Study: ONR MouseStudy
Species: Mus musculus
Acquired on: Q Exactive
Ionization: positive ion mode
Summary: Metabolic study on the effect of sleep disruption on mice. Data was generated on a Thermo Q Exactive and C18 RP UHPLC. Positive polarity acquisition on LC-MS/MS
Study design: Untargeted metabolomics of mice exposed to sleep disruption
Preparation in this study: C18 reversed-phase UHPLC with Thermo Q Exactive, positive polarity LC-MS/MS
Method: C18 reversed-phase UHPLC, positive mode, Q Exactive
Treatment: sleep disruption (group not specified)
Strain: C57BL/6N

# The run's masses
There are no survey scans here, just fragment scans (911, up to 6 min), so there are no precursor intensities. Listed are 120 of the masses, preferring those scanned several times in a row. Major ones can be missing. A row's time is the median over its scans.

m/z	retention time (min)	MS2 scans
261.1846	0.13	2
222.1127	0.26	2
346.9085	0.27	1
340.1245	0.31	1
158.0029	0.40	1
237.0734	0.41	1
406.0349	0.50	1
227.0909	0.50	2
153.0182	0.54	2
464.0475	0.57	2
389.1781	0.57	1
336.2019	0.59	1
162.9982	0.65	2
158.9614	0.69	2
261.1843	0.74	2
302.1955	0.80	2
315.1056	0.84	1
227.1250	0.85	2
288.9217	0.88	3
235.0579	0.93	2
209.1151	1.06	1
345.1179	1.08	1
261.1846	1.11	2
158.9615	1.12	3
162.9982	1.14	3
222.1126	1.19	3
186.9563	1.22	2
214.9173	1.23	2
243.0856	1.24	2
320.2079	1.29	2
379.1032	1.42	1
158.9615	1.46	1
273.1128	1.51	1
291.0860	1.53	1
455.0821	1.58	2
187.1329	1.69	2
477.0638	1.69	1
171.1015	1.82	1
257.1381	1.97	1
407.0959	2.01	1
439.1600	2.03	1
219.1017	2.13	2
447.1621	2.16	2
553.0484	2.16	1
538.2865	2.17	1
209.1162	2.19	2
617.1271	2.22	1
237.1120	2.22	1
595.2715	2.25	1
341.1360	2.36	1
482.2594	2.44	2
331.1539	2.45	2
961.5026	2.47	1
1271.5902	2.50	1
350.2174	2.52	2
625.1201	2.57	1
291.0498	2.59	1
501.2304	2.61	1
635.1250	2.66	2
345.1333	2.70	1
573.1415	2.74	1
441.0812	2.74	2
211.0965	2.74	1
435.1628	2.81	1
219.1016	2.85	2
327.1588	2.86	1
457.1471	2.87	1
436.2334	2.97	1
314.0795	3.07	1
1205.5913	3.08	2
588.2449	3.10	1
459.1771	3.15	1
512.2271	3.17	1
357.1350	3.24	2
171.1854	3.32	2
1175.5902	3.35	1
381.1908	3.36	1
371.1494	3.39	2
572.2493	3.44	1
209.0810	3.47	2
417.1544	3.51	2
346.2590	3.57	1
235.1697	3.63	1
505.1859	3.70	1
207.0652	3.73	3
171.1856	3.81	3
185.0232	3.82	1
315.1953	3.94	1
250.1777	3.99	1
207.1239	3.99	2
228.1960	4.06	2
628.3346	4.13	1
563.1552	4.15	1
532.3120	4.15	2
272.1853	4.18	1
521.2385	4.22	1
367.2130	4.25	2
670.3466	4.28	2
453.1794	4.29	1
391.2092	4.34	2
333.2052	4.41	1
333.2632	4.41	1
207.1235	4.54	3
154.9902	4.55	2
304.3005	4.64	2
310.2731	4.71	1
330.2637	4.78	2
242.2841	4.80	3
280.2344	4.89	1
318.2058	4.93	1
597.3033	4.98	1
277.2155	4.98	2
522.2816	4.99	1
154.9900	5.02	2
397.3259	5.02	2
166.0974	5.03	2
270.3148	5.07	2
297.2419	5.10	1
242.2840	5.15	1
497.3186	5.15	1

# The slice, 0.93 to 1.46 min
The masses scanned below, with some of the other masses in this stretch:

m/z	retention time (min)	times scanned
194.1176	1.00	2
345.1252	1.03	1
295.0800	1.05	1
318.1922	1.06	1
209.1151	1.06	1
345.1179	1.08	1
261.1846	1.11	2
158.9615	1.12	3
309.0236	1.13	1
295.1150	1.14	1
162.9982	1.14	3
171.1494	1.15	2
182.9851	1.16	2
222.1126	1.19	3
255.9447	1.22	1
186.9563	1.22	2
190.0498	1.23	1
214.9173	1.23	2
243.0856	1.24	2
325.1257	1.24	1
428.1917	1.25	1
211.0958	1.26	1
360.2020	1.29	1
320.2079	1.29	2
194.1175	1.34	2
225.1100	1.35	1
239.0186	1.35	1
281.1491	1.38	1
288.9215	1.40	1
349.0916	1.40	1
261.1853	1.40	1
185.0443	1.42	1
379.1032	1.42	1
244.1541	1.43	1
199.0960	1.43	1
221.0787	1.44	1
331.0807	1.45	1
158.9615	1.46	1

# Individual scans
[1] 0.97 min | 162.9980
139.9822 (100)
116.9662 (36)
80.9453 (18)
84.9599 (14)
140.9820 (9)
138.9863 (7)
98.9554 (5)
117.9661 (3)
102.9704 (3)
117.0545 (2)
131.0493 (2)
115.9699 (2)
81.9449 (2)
Likely inorganic or metal-containing ion. Estimated probability 0.80.

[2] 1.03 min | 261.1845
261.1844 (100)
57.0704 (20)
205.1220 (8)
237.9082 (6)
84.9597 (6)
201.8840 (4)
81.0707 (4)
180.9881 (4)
Composition C17H25O2+; not identified further. This scan alone may not settle the call. Estimated probability 0.96.
Peaks:
57.0704: C4H9+
81.0707: C6H9+
205.1220: C13H17O2+ (loss of C4H8)
261.1844: C17H25O2+ precursor

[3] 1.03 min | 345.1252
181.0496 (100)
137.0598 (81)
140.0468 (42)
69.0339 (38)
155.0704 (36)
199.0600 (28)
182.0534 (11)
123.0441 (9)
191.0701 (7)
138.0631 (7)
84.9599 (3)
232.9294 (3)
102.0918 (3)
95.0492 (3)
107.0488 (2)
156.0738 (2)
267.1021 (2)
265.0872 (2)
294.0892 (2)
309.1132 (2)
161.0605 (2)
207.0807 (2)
By mass alone: 155.0704 C8H11O3+, 69.0339 C4H5O+.

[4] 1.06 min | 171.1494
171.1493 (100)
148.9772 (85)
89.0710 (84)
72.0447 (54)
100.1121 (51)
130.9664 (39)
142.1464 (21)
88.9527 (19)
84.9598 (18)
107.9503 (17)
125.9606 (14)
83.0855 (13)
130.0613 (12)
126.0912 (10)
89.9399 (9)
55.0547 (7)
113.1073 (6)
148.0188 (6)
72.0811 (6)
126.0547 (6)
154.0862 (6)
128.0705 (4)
C9H19N2O+; most likely C9H18N2O as [M+H]+. No structure assigned. Estimated probability 0.88.
Structure candidates for C9H18N2O [M+H]+, most likely first:
3-Cyclohexyl-1,1-dimethylurea, CN(C)C(=O)NC1CCCCC1 0.32
1-Cyclohexyl-3-ethylurea, CCNC(=O)NC1CCCCC1 0.04
not listed 0.64
Peaks:
55.0547: C4H7+
72.0447: C3H6NO+ (loss of C6H13N)
72.0811: C4H10N+ (loss of C5H9NO)
83.0855: C6H11+ (loss of C3H8N2O)
89.0710: C3H9N2O+ (loss of C6H10)
100.1121: C6H14N+ (loss of C3H5NO)
113.1073: C6H13N2+ (loss of C3H6O)
126.0912: C7H12NO+ (loss of C2H7N)
171.1493: C9H19N2O+ precursor

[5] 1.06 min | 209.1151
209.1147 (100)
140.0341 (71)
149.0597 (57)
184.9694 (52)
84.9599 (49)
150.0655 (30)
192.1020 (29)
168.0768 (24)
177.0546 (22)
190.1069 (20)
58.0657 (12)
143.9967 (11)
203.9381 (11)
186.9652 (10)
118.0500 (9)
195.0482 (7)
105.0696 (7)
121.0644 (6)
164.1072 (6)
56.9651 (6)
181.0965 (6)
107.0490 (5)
Best ion formula, uncertain: C10H18NaO3+. Another ion of the same compound would help confirm this. Some main peaks are unassigned, so the spectrum may be mixed.

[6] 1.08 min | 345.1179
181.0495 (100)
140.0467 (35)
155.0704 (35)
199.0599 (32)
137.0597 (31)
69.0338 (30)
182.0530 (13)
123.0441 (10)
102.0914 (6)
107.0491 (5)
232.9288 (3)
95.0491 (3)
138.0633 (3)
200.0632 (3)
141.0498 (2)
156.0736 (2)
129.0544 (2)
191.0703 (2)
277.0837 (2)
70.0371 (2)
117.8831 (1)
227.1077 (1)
C15H21O9+; most likely C15H20O9 as [M+H]+. No structure assigned. Estimated probability 0.96.
Peaks:
69.0338: C4H5O+
107.0491: C7H7O+
123.0441: C7H7O2+
137.0597: C8H9O2+
140.0467: C7H8O3+•
155.0704: C8H11O3+
181.0495: C9H9O4+
199.0599: C9H11O5+

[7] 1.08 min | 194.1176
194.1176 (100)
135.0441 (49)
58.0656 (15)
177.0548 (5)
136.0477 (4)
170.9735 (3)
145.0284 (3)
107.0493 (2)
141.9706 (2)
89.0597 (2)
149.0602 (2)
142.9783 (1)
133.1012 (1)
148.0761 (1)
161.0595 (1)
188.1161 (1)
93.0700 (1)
[M]+ of C11H16NO2; best candidate, uncertain: (4-carboxyphenyl)methyl-trimethylazanium, C[N+](C)(C)Cc1ccc(C(=O)O)cc1. Estimated probability 0.56.
Structure candidates for C11H16NO2 [M]+, most likely first:
(4-carboxyphenyl)methyl-trimethylazanium, C[N+](C)(C)Cc1ccc(C(=O)O)cc1 0.56
(3-carboxyphenyl)methyl-trimethylazanium, C[N+](C)(C)Cc1cccc(C(=O)O)c1 0.06
not listed 0.38
Peaks:
58.0656: C3H8N+
107.0493: C7H7O+ (loss of C4H9NO)
135.0441: C8H7O2+ (loss of C3H9N)
194.1176: C11H16NO2+ precursor

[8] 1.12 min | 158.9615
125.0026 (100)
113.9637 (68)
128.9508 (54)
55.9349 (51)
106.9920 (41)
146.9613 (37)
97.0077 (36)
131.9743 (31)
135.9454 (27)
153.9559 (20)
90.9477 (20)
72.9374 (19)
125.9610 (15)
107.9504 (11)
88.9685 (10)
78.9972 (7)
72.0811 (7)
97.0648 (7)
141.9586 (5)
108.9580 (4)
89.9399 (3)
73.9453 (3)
Likely salt cluster ion. Estimated probability 0.80.

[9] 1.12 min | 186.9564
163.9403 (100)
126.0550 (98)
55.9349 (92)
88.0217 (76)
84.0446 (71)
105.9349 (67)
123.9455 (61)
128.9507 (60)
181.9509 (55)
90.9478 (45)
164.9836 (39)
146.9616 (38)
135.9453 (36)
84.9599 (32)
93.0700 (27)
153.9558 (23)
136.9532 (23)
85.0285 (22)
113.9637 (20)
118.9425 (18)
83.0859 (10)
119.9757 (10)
Likely inorganic or metal-containing ion. Estimated probability 0.80.

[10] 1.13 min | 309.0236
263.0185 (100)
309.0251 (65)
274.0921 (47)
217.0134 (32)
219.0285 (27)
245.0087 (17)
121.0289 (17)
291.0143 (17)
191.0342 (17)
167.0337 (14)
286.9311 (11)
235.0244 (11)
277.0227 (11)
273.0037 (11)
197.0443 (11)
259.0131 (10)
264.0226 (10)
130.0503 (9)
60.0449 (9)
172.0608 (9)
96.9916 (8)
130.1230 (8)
Composition C13H9O9+; not identified further. Estimated probability 0.98.
Peaks:
96.9916: C4HO3+
121.0289: C7H5O2+
191.0342: C10H7O4+
219.0285: C11H7O5+ (loss of C2H2O4)
235.0244: C11H7O6+ (loss of C2H2O3)
263.0185: C12H7O7+ (loss of CH2O2)
291.0143: C13H7O8+ (loss of H2O)
309.0251: C13H9O9+ precursor

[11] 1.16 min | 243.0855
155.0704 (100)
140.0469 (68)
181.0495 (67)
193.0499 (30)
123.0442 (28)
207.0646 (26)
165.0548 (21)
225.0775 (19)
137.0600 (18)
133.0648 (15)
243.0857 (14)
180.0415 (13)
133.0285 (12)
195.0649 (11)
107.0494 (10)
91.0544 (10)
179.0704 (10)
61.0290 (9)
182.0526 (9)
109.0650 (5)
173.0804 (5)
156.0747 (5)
C11H15O6+; most likely C11H14O6 as [M+H]+. No structure assigned. Estimated probability 0.98.
Structure candidates for C11H14O6 [M+H]+, most likely first:
2,3-dihydroxy-1-(4-hydroxy-3,5-dimethoxyphenyl)propan-1-one, COc1cc(C(=O)C(O)CO)cc(OC)c1O 0.48
methyl 2-hydroxy-2-(4-hydroxy-3,5-dimethoxyphenyl)acetate, COC(=O)C(O)c1cc(OC)c(O)c(OC)c1 0.04
not listed 0.48
Peaks:
61.0290: C2H5O2+
91.0544: C7H7+
107.0494: C7H7O+
109.0650: C7H9O+
123.0442: C7H7O2+
133.0285: C8H5O2+
133.0648: C9H9O+
137.0600: C8H9O2+
140.0469: C7H8O3+•
155.0704: C8H11O3+ (loss of C3H4O3)
165.0548: C9H9O3+ (loss of C2H6O3)
173.0804: C8H13O4+ (loss of C3H2O2)
179.0704: C10H11O3+ (loss of CH2O2 + H2O)
180.0415: C9H8O4+•
181.0495: C9H9O4+ (loss of C2H6O2)
193.0499: C10H9O4+
195.0649: C10H11O4+ (loss of CH4O2)
207.0646: C11H11O4+ (loss of 2 H2O)
243.0857: C11H15O6+ precursor

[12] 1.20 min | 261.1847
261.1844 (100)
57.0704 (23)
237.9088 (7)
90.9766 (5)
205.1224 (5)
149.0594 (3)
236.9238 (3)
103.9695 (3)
Composition C17H25O2+; not identified further. This scan alone may not settle the call. Estimated probability 0.94.
Peaks:
57.0704: C4H9+
149.0594: C9H9O2+
205.1224: C13H17O2+ (loss of C4H8)
261.1844: C17H25O2+ precursor

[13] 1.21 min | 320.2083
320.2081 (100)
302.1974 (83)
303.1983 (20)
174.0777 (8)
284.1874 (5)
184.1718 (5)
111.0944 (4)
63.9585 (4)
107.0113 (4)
Formula candidates: C15H30NO6+, score 0.23. Mass differences fit H2O to 302.1974.

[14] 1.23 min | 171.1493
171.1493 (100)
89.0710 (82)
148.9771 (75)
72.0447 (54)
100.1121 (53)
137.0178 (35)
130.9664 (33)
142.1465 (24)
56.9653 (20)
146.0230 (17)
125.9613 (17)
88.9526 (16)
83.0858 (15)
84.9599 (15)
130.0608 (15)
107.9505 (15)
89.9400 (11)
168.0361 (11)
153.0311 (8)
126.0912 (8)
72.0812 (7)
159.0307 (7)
C9H19N2O+; most likely C9H18N2O as [M+H]+. No structure assigned.

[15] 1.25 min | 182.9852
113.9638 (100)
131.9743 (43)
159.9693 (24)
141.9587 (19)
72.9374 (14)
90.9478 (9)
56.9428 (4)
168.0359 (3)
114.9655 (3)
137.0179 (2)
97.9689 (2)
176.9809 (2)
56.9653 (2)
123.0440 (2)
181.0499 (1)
Likely inorganic or metal-containing ion. Estimated probability 0.80.

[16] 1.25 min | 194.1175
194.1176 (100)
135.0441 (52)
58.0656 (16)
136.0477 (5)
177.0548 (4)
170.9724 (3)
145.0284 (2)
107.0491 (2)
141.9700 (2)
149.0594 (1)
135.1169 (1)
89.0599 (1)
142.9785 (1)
[M]+ of C11H16NO2; best candidate, uncertain: (4-carboxyphenyl)methyl-trimethylazanium, C[N+](C)(C)Cc1ccc(C(=O)O)cc1. Estimated probability 0.56.
Structure candidates for C11H16NO2 [M]+, most likely first:
(4-carboxyphenyl)methyl-trimethylazanium, C[N+](C)(C)Cc1ccc(C(=O)O)cc1 0.56
(3-carboxyphenyl)methyl-trimethylazanium, C[N+](C)(C)Cc1cccc(C(=O)O)c1 0.06
not listed 0.38
Peaks:
58.0656: C3H8N+
135.0441: C8H7O2+ (loss of C3H9N)
194.1176: C11H16NO2+ precursor

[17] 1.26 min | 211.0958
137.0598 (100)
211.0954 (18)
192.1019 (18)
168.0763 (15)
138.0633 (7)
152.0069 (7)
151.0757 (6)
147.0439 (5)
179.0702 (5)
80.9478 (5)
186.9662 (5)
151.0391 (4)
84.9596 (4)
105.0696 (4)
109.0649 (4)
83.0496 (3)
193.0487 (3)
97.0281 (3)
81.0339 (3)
Composition C11H15O4+; not identified further. Estimated probability 1.00.
Peaks:
137.0598: C8H9O2+ (loss of C3H6O2)
147.0439: C9H7O2+
151.0391: C8H7O3+ (loss of C3H8O)
151.0757: C9H11O2+ (loss of C2H4O2)
179.0702: C10H11O3+ (loss of CH4O)
211.0954: C11H15O4+ precursor

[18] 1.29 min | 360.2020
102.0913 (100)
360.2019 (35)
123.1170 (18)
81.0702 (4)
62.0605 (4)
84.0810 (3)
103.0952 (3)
C17H30NO7+; most likely C17H29NO7 as [M+H]+. No structure assigned. Estimated probability 0.92.
Structure candidates for C17H29NO7 [M+H]+, most likely first:
CC1(C)CC(OC(=O)CC(CC(=O)O)C(=O)O)CC(C)(C)N1CCO (in silico) 0.13
not listed 0.87
Peaks:
102.0913: C5H12NO+
123.1170: C9H15+
360.2019: C17H30NO7+ precursor

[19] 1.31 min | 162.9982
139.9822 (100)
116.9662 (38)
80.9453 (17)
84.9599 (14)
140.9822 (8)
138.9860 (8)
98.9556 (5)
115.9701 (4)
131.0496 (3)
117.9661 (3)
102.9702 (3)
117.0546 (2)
Likely inorganic or metal-containing ion. Estimated probability 0.80.

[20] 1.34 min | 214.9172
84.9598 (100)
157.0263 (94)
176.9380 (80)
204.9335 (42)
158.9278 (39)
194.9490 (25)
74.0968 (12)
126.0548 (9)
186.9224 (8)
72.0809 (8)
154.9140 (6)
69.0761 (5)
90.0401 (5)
Likely inorganic or metal-containing ion. Estimated probability 0.80.

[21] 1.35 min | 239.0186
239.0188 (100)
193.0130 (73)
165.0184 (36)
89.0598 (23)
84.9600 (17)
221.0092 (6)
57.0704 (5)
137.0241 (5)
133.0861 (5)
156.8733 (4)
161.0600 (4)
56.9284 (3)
C10H7O7+; most likely C10H6O7 as [M+H]+. No structure assigned. Estimated probability 0.89.
Peaks:
137.0241: C7H5O3+
165.0184: C8H5O4+ (loss of C2H2O3)
193.0130: C9H5O5+ (loss of CH2O2)
239.0188: C10H7O7+ precursor

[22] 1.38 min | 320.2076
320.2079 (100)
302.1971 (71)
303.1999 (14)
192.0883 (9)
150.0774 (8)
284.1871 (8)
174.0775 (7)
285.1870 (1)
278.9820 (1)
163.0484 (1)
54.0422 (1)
Formula candidates: C15H30NO6+, score 0.45. Mass differences fit H2O to 302.1971, 2 H2O to 284.1871.

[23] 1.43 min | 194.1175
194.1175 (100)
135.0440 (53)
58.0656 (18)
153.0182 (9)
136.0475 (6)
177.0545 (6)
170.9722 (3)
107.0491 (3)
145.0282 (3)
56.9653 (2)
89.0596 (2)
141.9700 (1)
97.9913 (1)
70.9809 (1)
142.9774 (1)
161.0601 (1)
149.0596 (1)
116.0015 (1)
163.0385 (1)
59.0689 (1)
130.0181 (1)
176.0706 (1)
C11H16NO2+; most likely C11H15NO2 as [M+H]+. No structure assigned. This scan alone may not settle the call. Estimated probability 0.81.
Peaks:
58.0656: C3H8N+
107.0491: C7H7O+ (loss of C4H9NO)
135.0440: C8H7O2+ (loss of C3H9N)
194.1175: C11H16NO2+ precursor

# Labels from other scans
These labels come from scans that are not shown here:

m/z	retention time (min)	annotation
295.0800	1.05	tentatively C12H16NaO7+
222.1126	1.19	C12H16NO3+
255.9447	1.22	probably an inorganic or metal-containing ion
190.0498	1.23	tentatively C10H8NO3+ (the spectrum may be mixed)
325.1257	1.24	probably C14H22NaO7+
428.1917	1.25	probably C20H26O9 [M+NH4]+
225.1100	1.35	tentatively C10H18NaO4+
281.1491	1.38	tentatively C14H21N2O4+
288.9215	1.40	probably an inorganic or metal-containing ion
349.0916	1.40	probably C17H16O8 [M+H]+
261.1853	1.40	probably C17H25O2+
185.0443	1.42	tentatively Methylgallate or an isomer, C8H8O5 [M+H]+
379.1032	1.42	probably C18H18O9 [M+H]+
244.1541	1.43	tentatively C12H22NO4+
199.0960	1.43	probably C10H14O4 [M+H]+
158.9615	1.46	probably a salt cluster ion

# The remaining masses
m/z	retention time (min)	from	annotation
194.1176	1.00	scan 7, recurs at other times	tentatively (4-carboxyphenyl)methyl-trimethylazanium, C11H16NO2 [M]+, usually a lab contaminant (perhaps background, or a peak's tail)
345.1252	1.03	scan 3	unknown
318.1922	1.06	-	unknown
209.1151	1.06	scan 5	tentatively C10H18NaO3+ (the spectrum may be mixed)
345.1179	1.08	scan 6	probably C15H20O9 [M+H]+
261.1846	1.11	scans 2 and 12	probably C17H25O2+
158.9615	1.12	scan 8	probably a salt cluster ion
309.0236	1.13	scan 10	C13H9O9+
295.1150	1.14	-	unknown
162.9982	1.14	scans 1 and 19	probably an inorganic or metal-containing ion
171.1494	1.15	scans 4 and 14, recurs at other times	probably C9H18N2O [M+H]+ (perhaps background, or a peak's tail)
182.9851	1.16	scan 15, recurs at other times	probably an inorganic or metal-containing ion (perhaps background, or a peak's tail)
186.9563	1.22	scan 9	probably an inorganic or metal-containing ion
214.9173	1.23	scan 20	probably an inorganic or metal-containing ion
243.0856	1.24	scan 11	probably C11H14O6 [M+H]+
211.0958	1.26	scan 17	C11H15O4+
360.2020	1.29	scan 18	probably C17H29NO7 [M+H]+
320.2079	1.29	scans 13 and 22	unknown
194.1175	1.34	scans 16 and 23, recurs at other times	tentatively (4-carboxyphenyl)methyl-trimethylazanium, C11H16NO2 [M]+, usually a lab contaminant (perhaps background, or a peak's tail)
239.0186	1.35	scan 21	probably C10H6O7 [M+H]+
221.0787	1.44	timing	probably [M+Na]+ of the molecule that gives 199.0960 (C10H14O4)
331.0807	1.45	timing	probably [M+H-H2O]+ of the molecule that gives 349.0916 (C17H16O8)

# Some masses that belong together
- At 1.40 min, 2 masses probably come from one molecule, C17H16O8: 349.0916 [M+H]+ and 331.0807 [M+H-H2O]+.
- At 1.43 min, 2 masses probably come from one molecule, C10H14O4: 199.0960 [M+H]+ and 221.0787 [M+Na]+.